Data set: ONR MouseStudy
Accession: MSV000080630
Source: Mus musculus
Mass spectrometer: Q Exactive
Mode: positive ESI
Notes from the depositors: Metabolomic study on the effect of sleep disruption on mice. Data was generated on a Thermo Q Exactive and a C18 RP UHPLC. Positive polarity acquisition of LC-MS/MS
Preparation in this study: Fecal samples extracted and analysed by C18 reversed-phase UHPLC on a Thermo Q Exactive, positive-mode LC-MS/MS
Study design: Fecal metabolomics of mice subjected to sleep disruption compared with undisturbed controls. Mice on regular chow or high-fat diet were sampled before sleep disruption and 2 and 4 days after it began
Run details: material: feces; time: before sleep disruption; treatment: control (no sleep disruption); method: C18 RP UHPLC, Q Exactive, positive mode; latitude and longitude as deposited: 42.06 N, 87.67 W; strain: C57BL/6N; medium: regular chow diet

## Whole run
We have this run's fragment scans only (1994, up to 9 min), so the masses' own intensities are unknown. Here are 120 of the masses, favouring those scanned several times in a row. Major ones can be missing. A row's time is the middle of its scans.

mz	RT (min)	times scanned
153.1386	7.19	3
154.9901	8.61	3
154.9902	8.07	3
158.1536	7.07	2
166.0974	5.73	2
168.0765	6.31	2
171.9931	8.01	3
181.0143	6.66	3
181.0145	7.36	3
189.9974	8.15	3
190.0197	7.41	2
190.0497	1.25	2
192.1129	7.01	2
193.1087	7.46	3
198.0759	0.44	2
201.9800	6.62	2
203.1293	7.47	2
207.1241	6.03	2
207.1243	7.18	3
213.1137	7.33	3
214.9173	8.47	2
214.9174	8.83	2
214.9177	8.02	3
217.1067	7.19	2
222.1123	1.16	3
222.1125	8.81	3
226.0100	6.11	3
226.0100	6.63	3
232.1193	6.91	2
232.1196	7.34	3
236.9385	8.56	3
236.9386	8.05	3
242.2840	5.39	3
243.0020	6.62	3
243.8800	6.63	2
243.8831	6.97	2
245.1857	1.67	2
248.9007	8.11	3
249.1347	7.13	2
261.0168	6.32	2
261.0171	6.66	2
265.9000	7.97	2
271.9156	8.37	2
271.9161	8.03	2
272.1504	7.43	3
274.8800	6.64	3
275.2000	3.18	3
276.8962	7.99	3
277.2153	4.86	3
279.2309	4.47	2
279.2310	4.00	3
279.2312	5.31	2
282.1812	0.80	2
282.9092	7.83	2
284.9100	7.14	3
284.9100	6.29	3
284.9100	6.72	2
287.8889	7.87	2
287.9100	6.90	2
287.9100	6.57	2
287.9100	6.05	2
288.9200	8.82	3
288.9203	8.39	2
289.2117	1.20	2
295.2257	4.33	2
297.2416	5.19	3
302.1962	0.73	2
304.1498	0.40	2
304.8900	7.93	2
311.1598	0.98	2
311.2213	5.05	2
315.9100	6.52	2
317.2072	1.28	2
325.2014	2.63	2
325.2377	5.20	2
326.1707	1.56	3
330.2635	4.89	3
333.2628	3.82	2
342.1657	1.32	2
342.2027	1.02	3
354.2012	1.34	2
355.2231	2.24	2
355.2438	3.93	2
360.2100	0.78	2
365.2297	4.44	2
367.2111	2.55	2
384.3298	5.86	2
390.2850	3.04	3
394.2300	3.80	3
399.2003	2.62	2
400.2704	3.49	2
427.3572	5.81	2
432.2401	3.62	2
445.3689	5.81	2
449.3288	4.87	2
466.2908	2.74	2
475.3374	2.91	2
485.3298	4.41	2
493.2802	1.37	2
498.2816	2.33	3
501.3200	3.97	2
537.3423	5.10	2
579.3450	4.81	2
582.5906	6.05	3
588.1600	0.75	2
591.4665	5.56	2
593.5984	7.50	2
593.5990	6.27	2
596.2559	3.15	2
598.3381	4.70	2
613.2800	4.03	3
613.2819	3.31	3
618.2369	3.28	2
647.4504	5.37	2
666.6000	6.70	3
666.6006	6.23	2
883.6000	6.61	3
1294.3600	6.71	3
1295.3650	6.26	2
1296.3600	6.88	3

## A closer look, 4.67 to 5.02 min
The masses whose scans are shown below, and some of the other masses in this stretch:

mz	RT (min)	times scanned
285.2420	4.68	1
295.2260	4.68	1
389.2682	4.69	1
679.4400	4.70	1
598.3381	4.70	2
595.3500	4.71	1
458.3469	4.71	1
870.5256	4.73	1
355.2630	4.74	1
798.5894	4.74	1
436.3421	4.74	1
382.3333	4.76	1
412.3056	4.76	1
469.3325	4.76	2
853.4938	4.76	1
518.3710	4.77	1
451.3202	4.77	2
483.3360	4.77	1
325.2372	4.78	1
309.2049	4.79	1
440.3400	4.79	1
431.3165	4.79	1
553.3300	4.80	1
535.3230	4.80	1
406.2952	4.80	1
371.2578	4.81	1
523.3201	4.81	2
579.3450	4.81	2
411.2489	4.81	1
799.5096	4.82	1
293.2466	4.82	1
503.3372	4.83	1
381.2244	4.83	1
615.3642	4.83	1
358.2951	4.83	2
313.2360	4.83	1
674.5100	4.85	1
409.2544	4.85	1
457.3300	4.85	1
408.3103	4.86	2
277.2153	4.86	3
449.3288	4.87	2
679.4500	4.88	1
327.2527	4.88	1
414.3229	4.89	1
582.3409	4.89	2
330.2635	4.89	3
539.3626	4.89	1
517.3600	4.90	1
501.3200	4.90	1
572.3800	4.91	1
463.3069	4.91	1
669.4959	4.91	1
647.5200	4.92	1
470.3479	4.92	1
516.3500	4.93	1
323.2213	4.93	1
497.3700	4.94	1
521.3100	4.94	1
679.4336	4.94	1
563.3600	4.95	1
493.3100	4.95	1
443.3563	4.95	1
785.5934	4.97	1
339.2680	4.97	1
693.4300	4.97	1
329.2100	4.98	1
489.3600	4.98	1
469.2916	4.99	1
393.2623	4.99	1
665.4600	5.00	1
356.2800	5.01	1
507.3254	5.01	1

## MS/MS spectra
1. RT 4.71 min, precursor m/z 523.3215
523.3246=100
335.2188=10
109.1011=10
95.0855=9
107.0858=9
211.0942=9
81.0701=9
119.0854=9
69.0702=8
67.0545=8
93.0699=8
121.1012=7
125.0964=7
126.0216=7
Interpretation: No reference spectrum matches. Candidate ion formulas, none certain: C24H47N2O10+ 0.49. Low-mass fragments fit 119.0854 C9H11+, 109.1011 C8H13+, 107.0858 C8H11+, 95.0855 C7H11+, 93.0699 C7H9+, 81.0701 C6H9+, 69.0702 C5H9+, 67.0545 C5H7+.

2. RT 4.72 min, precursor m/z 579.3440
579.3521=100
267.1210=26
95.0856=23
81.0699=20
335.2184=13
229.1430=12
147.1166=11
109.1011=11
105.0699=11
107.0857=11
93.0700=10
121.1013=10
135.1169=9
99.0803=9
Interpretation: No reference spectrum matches. Candidate ion formulas, none certain: C34H47N2O6+ 0.20. Low-mass fragments fit 147.1166 C11H15+, 135.1169 C10H15+, 109.1011 C8H13+, 107.0857 C8H11+, 105.0699 C8H9+, 95.0856 C7H11+, 93.0700 C7H9+, 81.0699 C6H9+.

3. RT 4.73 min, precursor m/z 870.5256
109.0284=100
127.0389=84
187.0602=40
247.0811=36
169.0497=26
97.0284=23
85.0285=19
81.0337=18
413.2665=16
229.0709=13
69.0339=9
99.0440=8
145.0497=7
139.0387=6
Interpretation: Likely formula C45H72O15 ([M+NH4]+, ion C45H76NO15+). (p = 0.89). Likely class: Prenol lipids.
Peak assignments:
69.0339 C4H5O+
81.0337 C5H5O+
85.0285 C4H5O2+
97.0284 C5H5O2+
99.0440 C5H7O2+
109.0284 C6H5O2+
127.0389 C6H7O3+
139.0387 C7H7O3+
145.0497 C6H9O4+
169.0497 C8H9O4+
187.0602 C8H11O5+
229.0709 C10H13O6+
247.0811 C10H15O7+
413.2665 C26H37O4+

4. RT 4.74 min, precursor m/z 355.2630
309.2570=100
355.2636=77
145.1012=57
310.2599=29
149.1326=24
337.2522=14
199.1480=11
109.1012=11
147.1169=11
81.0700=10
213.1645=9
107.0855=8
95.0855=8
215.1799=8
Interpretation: The ion is C24H35O2+. (p = 1.00).
Peak assignments:
81.0700 C6H9+
95.0855 C7H11+
107.0855 C8H11+
109.1012 C8H13+
145.1012 C11H13+
147.1169 C11H15+
149.1326 C11H17+
199.1480 C15H19+ loss of C9H16O2
213.1645 C16H21+ loss of C8H14O2
215.1799 C16H23+ loss of C8H12O2
309.2570 C23H33+ loss of CH2O2
337.2522 C24H33O+ loss of H2O
355.2636 C24H35O2+ (precursor)

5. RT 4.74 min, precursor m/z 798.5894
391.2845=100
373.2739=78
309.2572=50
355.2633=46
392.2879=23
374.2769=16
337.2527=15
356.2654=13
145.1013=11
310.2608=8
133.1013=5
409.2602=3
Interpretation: [2M+NH4]+ of C24H38O4; probably 12-Ketolithocholic acid, CC(CCC(=O)O)C1CCC2C3CCC4CC(O)CCC4(C)C3CC(=O)C12C or a near isomer. (p = 0.73). Likely class: Steroids and steroid derivatives. Another ion of the same compound would help confirm this.
Peak assignments:
145.1013 C11H13+
309.2572 C23H33+
337.2527 C24H33O+
355.2633 C24H35O2+
373.2739 C24H37O3+
391.2845 C24H39O4+

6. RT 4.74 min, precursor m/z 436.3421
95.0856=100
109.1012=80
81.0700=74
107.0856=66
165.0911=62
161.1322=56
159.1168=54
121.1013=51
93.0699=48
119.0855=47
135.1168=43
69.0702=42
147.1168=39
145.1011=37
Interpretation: Likely formula C26H42O4 ([M+NH4]+, ion C26H46NO4+). A better scan would help confirm this. (p = 0.77).
Peak assignments:
69.0702 C5H9+
81.0700 C6H9+
93.0699 C7H9+
95.0856 C7H11+
107.0856 C8H11+
109.1012 C8H13+
119.0855 C9H11+
135.1168 C10H15+
145.1011 C11H13+
147.1168 C11H15+
159.1168 C12H15+
161.1322 C12H17+
165.0911 C10H13O2+
Structure candidates for C26H42O4 [M+NH4]+, most likely first:
CCC1C(=O)C2C3CCC(C(C)CCC(=O)O)C3(C)CCC2C2(C)CCC(O)CC12 0.10
CCOC(=O)CCC(C)C1CCC2C3CCC4CC(O)CCC4(C)C3CC(=O)C12C (in silico) 0.09
COC(=O)CCC(C)C1CCC2C3CCC4CC(OC)CCC4(C)C3CC(=O)C12C 0.06
CC(=O)OC1CCC2(C)C(CCC3C2CCC2(C)C(C(C)CCC(=O)O)CCC32)C1 0.04
CCC1C(O)C2C3CCC(C(C)CCC(=O)O)C3=C(C)CC2C2(C)CCC(O)CC12 0.03
something else 0.68

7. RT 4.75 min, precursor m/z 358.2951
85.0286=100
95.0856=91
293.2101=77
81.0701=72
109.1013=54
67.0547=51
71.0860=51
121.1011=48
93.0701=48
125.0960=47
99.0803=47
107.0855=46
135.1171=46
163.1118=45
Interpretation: Ion formula probably C20H40NO4+. (p = 0.50).
Peak assignments:
67.0547 C5H7+
71.0860 C5H11+
81.0701 C6H9+
85.0286 C4H5O2+
93.0701 C7H9+
95.0856 C7H11+
99.0803 C6H11O+
107.0855 C8H11+
109.1013 C8H13+
125.0960 C8H13O+
135.1171 C10H15+
163.1118 C11H15O+

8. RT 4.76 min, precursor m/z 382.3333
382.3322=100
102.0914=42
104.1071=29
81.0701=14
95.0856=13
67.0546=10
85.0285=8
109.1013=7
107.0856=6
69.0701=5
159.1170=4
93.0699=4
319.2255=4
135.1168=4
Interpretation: The ion is C23H44NO3+. (p = 1.00). Likely class: Fatty Acyls.
Peak assignments:
67.0546 C5H7+
69.0701 C5H9+
81.0701 C6H9+
85.0285 C4H5O2+
93.0699 C7H9+
95.0856 C7H11+
102.0914 C5H12NO+
104.1071 C5H14NO+
107.0856 C8H11+
109.1013 C8H13+
135.1168 C10H15+
159.1170 C12H15+
382.3322 C23H44NO3+ (precursor)

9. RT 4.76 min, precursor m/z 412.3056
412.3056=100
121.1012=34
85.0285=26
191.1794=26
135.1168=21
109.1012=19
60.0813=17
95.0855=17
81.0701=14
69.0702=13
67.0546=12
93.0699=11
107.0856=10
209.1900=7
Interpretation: Lipid: CAR 16:2;O (C23H41NO5, [M+H]+). Only the carbons, unsaturation and extra oxygens of the chain are known.
Peak assignments:
60.0813 C3H10N+
67.0546 C5H7+
69.0702 C5H9+
81.0701 C6H9+
85.0285 C4H5O2+
93.0699 C7H9+
95.0855 C7H11+
107.0856 C8H11+
109.1012 C8H13+
135.1168 C10H15+
191.1794 C14H23+
209.1900 C14H25O+
412.3056 C23H42NO5+ (precursor)

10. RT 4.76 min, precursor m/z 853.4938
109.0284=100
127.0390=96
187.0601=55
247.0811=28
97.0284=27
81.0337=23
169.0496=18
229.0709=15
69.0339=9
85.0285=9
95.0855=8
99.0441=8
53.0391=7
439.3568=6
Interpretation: Elutes with scan 3, and together they fit one molecule, C45H72O15, as [M+NH4]+ there and [M+H]+ here. The ion is then C45H73O15+.
Peak assignments:
53.0391 C4H5+
69.0339 C4H5O+
81.0337 C5H5O+
85.0285 C4H5O2+
95.0855 C7H11+
97.0284 C5H5O2+
99.0441 C5H7O2+
109.0284 C6H5O2+
127.0390 C6H7O3+
169.0496 C8H9O4+
187.0601 C8H11O5+
229.0709 C10H13O6+
247.0811 C10H15O7+
439.3568 C30H47O2+

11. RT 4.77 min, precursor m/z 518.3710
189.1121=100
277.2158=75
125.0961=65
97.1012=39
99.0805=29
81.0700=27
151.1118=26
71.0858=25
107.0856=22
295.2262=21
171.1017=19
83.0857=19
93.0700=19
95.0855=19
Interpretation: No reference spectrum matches. No formula scored well. Low-mass fragments fit 107.0856 C8H11+, 97.1012 C7H13+, 95.0855 C7H11+, 93.0700 C7H9+, 83.0857 C6H11+, 81.0700 C6H9+, 71.0858 C5H11+.

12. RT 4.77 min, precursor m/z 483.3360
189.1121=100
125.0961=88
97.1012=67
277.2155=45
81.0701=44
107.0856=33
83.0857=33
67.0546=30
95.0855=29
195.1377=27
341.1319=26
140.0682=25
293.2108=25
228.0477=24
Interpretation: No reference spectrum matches. No formula scored well. Low-mass fragments fit 107.0856 C8H11+, 97.1012 C7H13+, 95.0855 C7H11+, 83.0857 C6H11+, 81.0701 C6H9+, 67.0546 C5H7+.

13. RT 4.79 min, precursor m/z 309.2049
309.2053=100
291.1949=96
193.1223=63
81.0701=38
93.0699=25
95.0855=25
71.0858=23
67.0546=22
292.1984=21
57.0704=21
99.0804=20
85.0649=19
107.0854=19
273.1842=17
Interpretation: Tentatively the lipid FA 18:4;O2 (C18H28O4, [M+H]+). (p = 0.57).
Peak assignments:
57.0704 C4H9+
67.0546 C5H7+
71.0858 C5H11+
81.0701 C6H9+
85.0649 C5H9O+
93.0699 C7H9+
95.0855 C7H11+
99.0804 C6H11O+
107.0854 C8H11+
193.1223 C12H17O2+ loss of C6H12O2
273.1842 C18H25O2+ loss of 2 H2O
291.1949 C18H27O3+ loss of H2O
309.2053 C18H29O4+ (precursor)

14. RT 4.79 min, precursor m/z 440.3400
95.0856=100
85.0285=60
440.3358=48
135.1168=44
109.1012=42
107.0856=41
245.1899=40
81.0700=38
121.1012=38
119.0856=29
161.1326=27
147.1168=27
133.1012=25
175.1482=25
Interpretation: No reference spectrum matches. Candidate ion formulas, none certain: C25H46NO5+ 0.16. Low-mass fragments fit 161.1326 C12H17+, 147.1168 C11H15+, 135.1168 C10H15+, 119.0856 C9H11+, 109.1012 C8H13+, 107.0856 C8H11+, 95.0856 C7H11+, 85.0285 C4H5O2+, 81.0700 C6H9+.

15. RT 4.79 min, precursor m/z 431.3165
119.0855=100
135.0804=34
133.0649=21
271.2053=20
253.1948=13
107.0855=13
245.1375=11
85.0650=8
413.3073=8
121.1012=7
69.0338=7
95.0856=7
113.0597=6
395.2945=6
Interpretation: The ion is C27H43O4+. (p = 0.98).
Peak assignments:
69.0338 C4H5O+
85.0650 C5H9O+
95.0856 C7H11+
107.0855 C8H11+
113.0597 C6H9O2+
119.0855 C9H11+
133.0649 C9H9O+
135.0804 C9H11O+
253.1948 C19H25+ loss of C8H18O4
271.2053 C19H27O+ loss of C8H16O3
395.2945 C27H39O2+ loss of 2 H2O
413.3073 C27H41O3+ loss of H2O

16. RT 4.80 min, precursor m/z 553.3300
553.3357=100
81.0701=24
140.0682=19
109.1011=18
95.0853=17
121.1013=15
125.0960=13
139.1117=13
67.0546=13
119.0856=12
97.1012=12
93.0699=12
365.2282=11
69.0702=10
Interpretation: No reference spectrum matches. No formula scored well. Low-mass fragments fit 119.0856 C9H11+, 109.1011 C8H13+, 97.1012 C7H13+, 95.0853 C7H11+, 93.0699 C7H9+, 81.0701 C6H9+, 69.0702 C5H9+, 67.0546 C5H7+.

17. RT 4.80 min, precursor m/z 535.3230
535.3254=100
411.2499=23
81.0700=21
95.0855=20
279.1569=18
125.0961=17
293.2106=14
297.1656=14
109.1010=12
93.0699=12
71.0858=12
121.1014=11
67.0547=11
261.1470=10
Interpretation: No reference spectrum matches. Candidate ion formulas, none certain: C28H48NaO8+ 0.48. Low-mass fragments fit 109.1010 C8H13+, 95.0855 C7H11+, 93.0699 C7H9+, 81.0700 C6H9+, 71.0858 C5H11+, 67.0547 C5H7+.

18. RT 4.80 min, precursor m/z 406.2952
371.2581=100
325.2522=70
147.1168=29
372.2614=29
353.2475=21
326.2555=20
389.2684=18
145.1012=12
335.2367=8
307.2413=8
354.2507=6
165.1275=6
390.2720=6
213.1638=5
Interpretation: Likely formula C24H36O4 ([M+NH4]+, ion C24H40NO4+). (p = 0.98). Likely class: Steroids and steroid derivatives.
Peak assignments:
145.1012 C11H13+
147.1168 C11H15+
165.1275 C11H17O+
213.1638 C16H21+ loss of C8H19NO4
307.2413 C23H31+
325.2522 C23H33O+
335.2367 C24H31O+
353.2475 C24H33O2+ loss of 2 H2O + NH3
371.2581 C24H35O3+ loss of H2O + NH3
389.2684 C24H37O4+ loss of NH3
Structure candidates for C24H36O4 [M+NH4]+, most likely first:
3,12-Diketocholanic acid, CC(CCC(=O)O)C1CCC2C3CCC4CC(=O)CCC4(C)C3CC(=O)C12C 0.45
3,7-Diketocholanic acid, CC(CCC(=O)O)C1CCC2C3C(=O)CC4CC(=O)CCC4(C)C3CCC12C 0.07
something else 0.48

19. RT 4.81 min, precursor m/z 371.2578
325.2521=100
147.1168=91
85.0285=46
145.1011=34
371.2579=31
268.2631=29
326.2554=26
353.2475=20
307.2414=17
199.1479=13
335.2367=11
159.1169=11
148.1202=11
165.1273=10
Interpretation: Appears at about the same time as scan 18, and together they fit one molecule, C24H36O4, as [M+NH4]+ there and [M+H-H2O]+ here. The ion is then C24H35O3+.
Peak assignments:
85.0285 C4H5O2+
145.1011 C11H13+
147.1168 C11H15+
159.1169 C12H15+
165.1273 C11H17O+
199.1479 C15H19+ loss of C9H16O3
307.2414 C23H31+ loss of CH2O2 + H2O
325.2521 C23H33O+ loss of CH2O2
335.2367 C24H31O+ loss of 2 H2O
353.2475 C24H33O2+ loss of H2O
371.2579 C24H35O3+ (precursor)

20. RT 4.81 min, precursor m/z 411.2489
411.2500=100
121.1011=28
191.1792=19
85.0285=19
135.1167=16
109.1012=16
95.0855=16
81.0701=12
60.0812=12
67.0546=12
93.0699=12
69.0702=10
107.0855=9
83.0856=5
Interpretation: Comes out with scan 18, and the two masses fit one molecule, C24H36O4, as [M+NH4]+ there and [M+Na]+ here. So this ion is probably C24H36NaO4+.
Peak assignments:
67.0546 C5H7+
69.0702 C5H9+
81.0701 C6H9+
83.0856 C6H11+
85.0285 C4H5O2+
93.0699 C7H9+
95.0855 C7H11+
107.0855 C8H11+
109.1012 C8H13+
135.1167 C10H15+
191.1792 C14H23+
411.2500 C24H36NaO4+ (precursor)

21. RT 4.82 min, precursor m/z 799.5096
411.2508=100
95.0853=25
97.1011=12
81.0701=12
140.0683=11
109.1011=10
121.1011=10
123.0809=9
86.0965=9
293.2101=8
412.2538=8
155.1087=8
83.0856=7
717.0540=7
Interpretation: Elutes with scan 18, and the two masses fit one molecule, C24H36O4, as [M+NH4]+ there and [2M+Na]+ here. The ion is then C48H72NaO8+.
Peak assignments:
81.0701 C6H9+
83.0856 C6H11+
95.0853 C7H11+
97.1011 C7H13+
109.1011 C8H13+
123.0809 C8H11O+

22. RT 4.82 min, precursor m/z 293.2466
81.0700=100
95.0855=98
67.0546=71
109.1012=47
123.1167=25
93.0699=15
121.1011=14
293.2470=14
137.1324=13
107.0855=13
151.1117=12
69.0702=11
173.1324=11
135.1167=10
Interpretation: Tentatively the lipid FA 18:3 methyl ester (C19H32O2, [M+H]+). (p = 0.59).
Peak assignments:
67.0546 C5H7+
69.0702 C5H9+
81.0700 C6H9+
93.0699 C7H9+
95.0855 C7H11+ loss of C12H22O2
107.0855 C8H11+ loss of C11H22O2
109.1012 C8H13+ loss of C11H20O2
123.1167 C9H15+ loss of C10H18O2
135.1167 C10H15+ loss of C9H18O2
137.1324 C10H17+ loss of C9H16O2
151.1117 C10H15O+ loss of C9H18O
293.2470 C19H33O2+ (precursor)

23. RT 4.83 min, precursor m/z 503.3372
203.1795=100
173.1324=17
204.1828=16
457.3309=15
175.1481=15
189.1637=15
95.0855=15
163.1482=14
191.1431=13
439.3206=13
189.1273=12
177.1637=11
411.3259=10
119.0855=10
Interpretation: Tentatively Medicagenic acid, CC1(C)CCC2(C(=O)O)CCC3(C)C(=CCC4C5(C)CC(O)C(O)C(C)(C(=O)O)C5CCC43C)C2C1 (C30H46O6, [M+H]+). (p = 0.50). Likely class: Prenol lipids.
Peak assignments:
95.0855 C7H11+
119.0855 C9H11+
163.1482 C12H19+
173.1324 C13H17+
175.1481 C13H19+
177.1637 C13H21+
189.1273 C13H17O+
189.1637 C14H21+
191.1431 C13H19O+
203.1795 C15H23+
411.3259 C28H43O2+ loss of C2H4O4
439.3206 C29H43O3+ loss of CH2O2 + H2O
457.3309 C29H45O4+ loss of CH2O2
Structure candidates for C30H46O6 [M+H]+, most likely first:
Medicagenic acid, CC1(C)CCC2(C(=O)O)CCC3(C)C(=CCC4C5(C)CC(O)C(O)C(C)(C(=O)O)C5CCC43C)C2C1 0.50
something else 0.50

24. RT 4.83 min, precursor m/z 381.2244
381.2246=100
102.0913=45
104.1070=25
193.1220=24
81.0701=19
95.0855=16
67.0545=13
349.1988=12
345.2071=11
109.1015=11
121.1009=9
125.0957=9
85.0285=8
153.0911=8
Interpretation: Ion formula probably C19H34NaO6+. Another ion of the same compound would help confirm this. (p = 0.65).
Peak assignments:
67.0545 C5H7+
81.0701 C6H9+
85.0285 C4H5O2+
95.0855 C7H11+
109.1015 C8H13+
125.0957 C8H13O+
153.0911 C9H13O2+
193.1220 C12H17O2+
349.1988 C18H30NaO5+ loss of CH4O
381.2246 C19H34NaO6+ (precursor)

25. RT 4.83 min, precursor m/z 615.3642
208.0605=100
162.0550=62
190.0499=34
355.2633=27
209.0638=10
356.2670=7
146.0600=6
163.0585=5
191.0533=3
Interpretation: Ion formula probably C34H51N2O8+. (p = 0.65). Likely class: Steroids and steroid derivatives.
Peak assignments:
146.0600 C9H8NO+
162.0550 C9H8NO2+
190.0499 C10H8NO3+
208.0605 C10H10NO4+
355.2633 C24H35O2+

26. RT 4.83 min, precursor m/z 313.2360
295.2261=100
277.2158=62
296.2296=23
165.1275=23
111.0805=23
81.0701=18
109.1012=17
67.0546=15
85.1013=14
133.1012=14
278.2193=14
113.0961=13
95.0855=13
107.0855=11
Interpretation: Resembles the [M+H-H2O]+ spectrum of FA 18:2;O3 (m/z 311.2217); the precursor differs by +H2. That gives C18H33O4+. The formula is firmer than the structure.
Peak assignments:
67.0546 C5H7+
81.0701 C6H9+
85.1013 C6H13+
95.0855 C7H11+
107.0855 C8H11+
109.1012 C8H13+
111.0805 C7H11O+
113.0961 C7H13O+
165.1275 C11H17O+ loss of C7H16O3
277.2158 C18H29O2+ loss of 2 H2O
295.2261 C18H31O3+ loss of H2O

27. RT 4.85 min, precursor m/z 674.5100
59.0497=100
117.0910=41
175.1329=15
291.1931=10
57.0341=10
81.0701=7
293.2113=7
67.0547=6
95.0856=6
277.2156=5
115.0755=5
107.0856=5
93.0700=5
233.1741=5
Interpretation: Likely PPG (11), CC(O)COC(C)COC(C)COC(C)COC(C)COC(C)COC(C)COC(C)COC(C)COC(C)COC(C)CO (C33H68O12, [M+NH4]+). (p = 0.89).
Peak assignments:
57.0341 C3H5O+
59.0497 C3H7O+
67.0547 C5H7+
81.0701 C6H9+
93.0700 C7H9+
95.0856 C7H11+
107.0856 C8H11+
115.0755 C6H11O2+
117.0910 C6H13O2+
175.1329 C9H19O3+
233.1741 C12H25O4+
277.2156 C18H29O2+
293.2113 C18H29O3+
Structure candidates for C33H68O12 [M+NH4]+, most likely first:
PPG (11), CC(O)COC(C)COC(C)COC(C)COC(C)COC(C)COC(C)COC(C)COC(C)COC(C)COC(C)CO 0.89
something else 0.11

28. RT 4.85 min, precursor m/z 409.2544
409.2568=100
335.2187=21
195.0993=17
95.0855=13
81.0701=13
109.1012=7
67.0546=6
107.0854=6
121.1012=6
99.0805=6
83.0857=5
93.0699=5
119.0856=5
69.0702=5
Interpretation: Ion formula probably C21H38NaO6+. (p = 0.74).
Peak assignments:
67.0546 C5H7+
69.0702 C5H9+
81.0701 C6H9+
83.0857 C6H11+
93.0699 C7H9+
95.0855 C7H11+
99.0805 C6H11O+
107.0854 C8H11+
109.1012 C8H13+
119.0856 C9H11+
195.0993 C9H16NaO3+
335.2187 C18H32NaO4+ loss of C3H6O2
409.2568 C21H38NaO6+ (precursor)

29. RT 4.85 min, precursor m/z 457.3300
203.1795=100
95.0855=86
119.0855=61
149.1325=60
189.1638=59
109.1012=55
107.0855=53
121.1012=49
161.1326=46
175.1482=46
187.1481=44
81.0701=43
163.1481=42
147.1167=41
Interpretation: Likely formula C29H44O4 ([M+H]+, ion C29H45O4+). (p = 0.85).
Peak assignments:
81.0701 C6H9+
95.0855 C7H11+
107.0855 C8H11+
109.1012 C8H13+
119.0855 C9H11+
147.1167 C11H15+
149.1325 C11H17+
161.1326 C12H17+
163.1481 C12H19+
175.1482 C13H19+
187.1481 C14H19+
189.1638 C14H21+
203.1795 C15H23+

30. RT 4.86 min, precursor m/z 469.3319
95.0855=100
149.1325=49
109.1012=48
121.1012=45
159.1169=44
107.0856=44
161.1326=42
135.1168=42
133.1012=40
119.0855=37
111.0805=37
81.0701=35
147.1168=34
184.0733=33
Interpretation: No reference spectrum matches. No formula scored well. Low-mass fragments fit 161.1326 C12H17+, 159.1169 C12H15+, 149.1325 C11H17+, 147.1168 C11H15+, 135.1168 C10H15+, 119.0855 C9H11+, 109.1012 C8H13+, 107.0856 C8H11+, 95.0855 C7H11+, 81.0701 C6H9+.

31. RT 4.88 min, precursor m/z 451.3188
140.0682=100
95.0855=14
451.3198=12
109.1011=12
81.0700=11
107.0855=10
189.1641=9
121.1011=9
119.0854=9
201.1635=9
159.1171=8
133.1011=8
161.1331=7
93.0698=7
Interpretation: The ion is C30H43O3+. Much of the strong signal is not assigned to this ion.

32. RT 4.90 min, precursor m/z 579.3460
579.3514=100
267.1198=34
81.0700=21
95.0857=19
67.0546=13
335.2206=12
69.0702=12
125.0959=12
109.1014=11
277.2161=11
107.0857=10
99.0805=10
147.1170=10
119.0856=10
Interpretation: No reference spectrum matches. No formula scored well. Low-mass fragments fit 147.1170 C11H15+, 119.0856 C9H11+, 109.1014 C8H13+, 107.0857 C8H11+, 95.0857 C7H11+, 81.0700 C6H9+, 69.0702 C5H9+, 67.0546 C5H7+.

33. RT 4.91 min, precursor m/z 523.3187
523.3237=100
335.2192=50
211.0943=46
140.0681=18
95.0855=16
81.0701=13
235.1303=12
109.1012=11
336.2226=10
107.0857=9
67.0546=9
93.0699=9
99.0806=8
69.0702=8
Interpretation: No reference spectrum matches. No formula scored well. Low-mass fragments fit 109.1012 C8H13+, 107.0857 C8H11+, 95.0855 C7H11+, 93.0699 C7H9+, 81.0701 C6H9+, 69.0702 C5H9+, 67.0546 C5H7+.

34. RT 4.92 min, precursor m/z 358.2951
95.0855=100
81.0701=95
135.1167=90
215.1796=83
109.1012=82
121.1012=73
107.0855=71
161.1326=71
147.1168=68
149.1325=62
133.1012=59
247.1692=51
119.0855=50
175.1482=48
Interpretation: The ion is C20H40NO4+. A better scan would help confirm this. (p = 0.96).
Peak assignments:
81.0701 C6H9+
95.0855 C7H11+
107.0855 C8H11+
109.1012 C8H13+
119.0855 C9H11+
135.1167 C10H15+
147.1168 C11H15+
149.1325 C11H17+
161.1326 C12H17+
175.1482 C13H19+

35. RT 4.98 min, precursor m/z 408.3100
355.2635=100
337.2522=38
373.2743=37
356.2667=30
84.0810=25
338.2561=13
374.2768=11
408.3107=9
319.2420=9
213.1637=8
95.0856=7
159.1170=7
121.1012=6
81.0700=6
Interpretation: The ion is C24H42NO4+. (p = 1.00). Likely class: Steroids and steroid derivatives.
Peak assignments:
81.0700 C6H9+
95.0856 C7H11+
159.1170 C12H15+
213.1637 C16H21+
319.2420 C24H31+
337.2522 C24H33O+
355.2635 C24H35O2+ loss of 2 H2O + NH3
373.2743 C24H37O3+ loss of H2O + NH3
408.3107 C24H42NO4+ (precursor)

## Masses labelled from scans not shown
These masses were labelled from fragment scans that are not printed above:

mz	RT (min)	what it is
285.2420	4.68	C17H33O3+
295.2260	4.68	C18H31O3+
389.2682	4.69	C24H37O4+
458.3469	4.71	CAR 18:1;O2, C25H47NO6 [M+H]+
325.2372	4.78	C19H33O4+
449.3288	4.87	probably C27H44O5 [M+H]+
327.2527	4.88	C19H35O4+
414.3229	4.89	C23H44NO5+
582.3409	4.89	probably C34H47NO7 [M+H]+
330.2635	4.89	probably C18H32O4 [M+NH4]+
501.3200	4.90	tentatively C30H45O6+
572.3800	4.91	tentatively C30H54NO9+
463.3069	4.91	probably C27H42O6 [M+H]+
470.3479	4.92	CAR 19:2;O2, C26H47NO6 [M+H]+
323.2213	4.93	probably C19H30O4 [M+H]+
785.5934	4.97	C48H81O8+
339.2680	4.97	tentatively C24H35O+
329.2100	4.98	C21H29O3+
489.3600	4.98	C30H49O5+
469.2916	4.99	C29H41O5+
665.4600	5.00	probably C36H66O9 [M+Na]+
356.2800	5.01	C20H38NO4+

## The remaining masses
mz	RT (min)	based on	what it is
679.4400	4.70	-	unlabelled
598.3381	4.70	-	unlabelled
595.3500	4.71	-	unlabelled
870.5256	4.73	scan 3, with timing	probably [M+NH4]+ of the molecule that gives 853.4938 (C45H72O15)
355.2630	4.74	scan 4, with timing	probably [M+H-2H2O]+ of the molecule that gives 798.5894 (likely 12-Ketolithocholic acid or an isomer)
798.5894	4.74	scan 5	likely 12-Ketolithocholic acid or an isomer, C24H38O4 [2M+NH4]+
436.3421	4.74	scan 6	probably C26H42O4 [M+NH4]+
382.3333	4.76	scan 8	C23H44NO3+
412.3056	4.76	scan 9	CAR 16:2;O, C23H41NO5 [M+H]+
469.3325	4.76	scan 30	unlabelled
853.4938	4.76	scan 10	probably C45H72O15 [M+H]+
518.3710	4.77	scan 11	unlabelled
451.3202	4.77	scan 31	probably C30H43O3+ (the spectrum may be mixed)
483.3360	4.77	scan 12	unlabelled
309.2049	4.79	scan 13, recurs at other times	tentatively FA 18:4;O2, C18H28O4 [M+H]+ (perhaps background, or a peak's tail)
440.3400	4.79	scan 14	unlabelled
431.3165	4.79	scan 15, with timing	probably [M+H-H2O]+ of the molecule that gives 449.3288 (C27H44O5)
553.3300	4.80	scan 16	unlabelled
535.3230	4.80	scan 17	unlabelled
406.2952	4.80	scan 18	probably C24H36O4 [M+NH4]+
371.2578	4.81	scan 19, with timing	probably [M+H-H2O]+ of the molecule that gives 406.2952 (C24H36O4)
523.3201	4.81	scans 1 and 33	unlabelled
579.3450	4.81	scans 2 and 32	unlabelled
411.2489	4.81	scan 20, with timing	probably [M+Na]+ of the molecule that gives 406.2952 (C24H36O4)
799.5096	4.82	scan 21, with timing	probably [2M+Na]+ of the molecule that gives 406.2952 (C24H36O4)
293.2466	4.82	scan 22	tentatively FA 18:3 methyl ester, C19H32O2 [M+H]+
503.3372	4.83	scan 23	tentatively Medicagenic acid, C30H46O6 [M+H]+
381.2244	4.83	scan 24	tentatively C19H34NaO6+
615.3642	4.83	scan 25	tentatively C34H51N2O8+
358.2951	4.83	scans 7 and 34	tentatively C20H40NO4+
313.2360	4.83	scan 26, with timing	probably [M+H]+ of the molecule that gives 330.2635 (C18H32O4)
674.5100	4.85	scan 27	likely PPG (11), C33H68O12 [M+NH4]+, usually a lab contaminant
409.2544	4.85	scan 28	tentatively C21H38NaO6+
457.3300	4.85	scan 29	probably C29H44O4 [M+H]+
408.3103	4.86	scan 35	C24H42NO4+
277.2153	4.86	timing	probably [M+H-2H2O]+ of the molecule that gives 330.2635 (C18H32O4)
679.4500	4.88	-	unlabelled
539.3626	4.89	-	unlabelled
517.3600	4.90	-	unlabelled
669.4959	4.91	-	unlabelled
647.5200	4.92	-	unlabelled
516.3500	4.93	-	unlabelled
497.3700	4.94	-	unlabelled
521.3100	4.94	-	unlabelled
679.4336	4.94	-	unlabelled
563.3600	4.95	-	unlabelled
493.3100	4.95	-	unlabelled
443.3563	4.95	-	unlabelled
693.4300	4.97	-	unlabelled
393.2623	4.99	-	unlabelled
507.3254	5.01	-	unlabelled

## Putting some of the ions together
- At 4.74 min, 2 masses probably come from one molecule, likely 12-Ketolithocholic acid or an isomer (C24H38O4): 798.5894 [2M+NH4]+ and 355.2630 [M+H-2H2O]+.
- At 4.76 min, 2 masses probably come from one molecule, C45H72O15: 853.4938 [M+H]+ and 870.5256 [M+NH4]+.
- At 4.80 min, 4 masses probably come from one molecule, C24H36O4: 406.2952 [M+NH4]+, 411.2489 [M+Na]+, 371.2578 [M+H-H2O]+ and 799.5096 [2M+Na]+.
- At 4.87 min, 2 masses probably come from one molecule, C27H44O5: 449.3288 [M+H]+ and 431.3165 [M+H-H2O]+.
- At 4.89 min, 3 masses probably come from one molecule, C18H32O4: 330.2635 [M+NH4]+, 313.2360 [M+H]+ and 277.2153 [M+H-2H2O]+.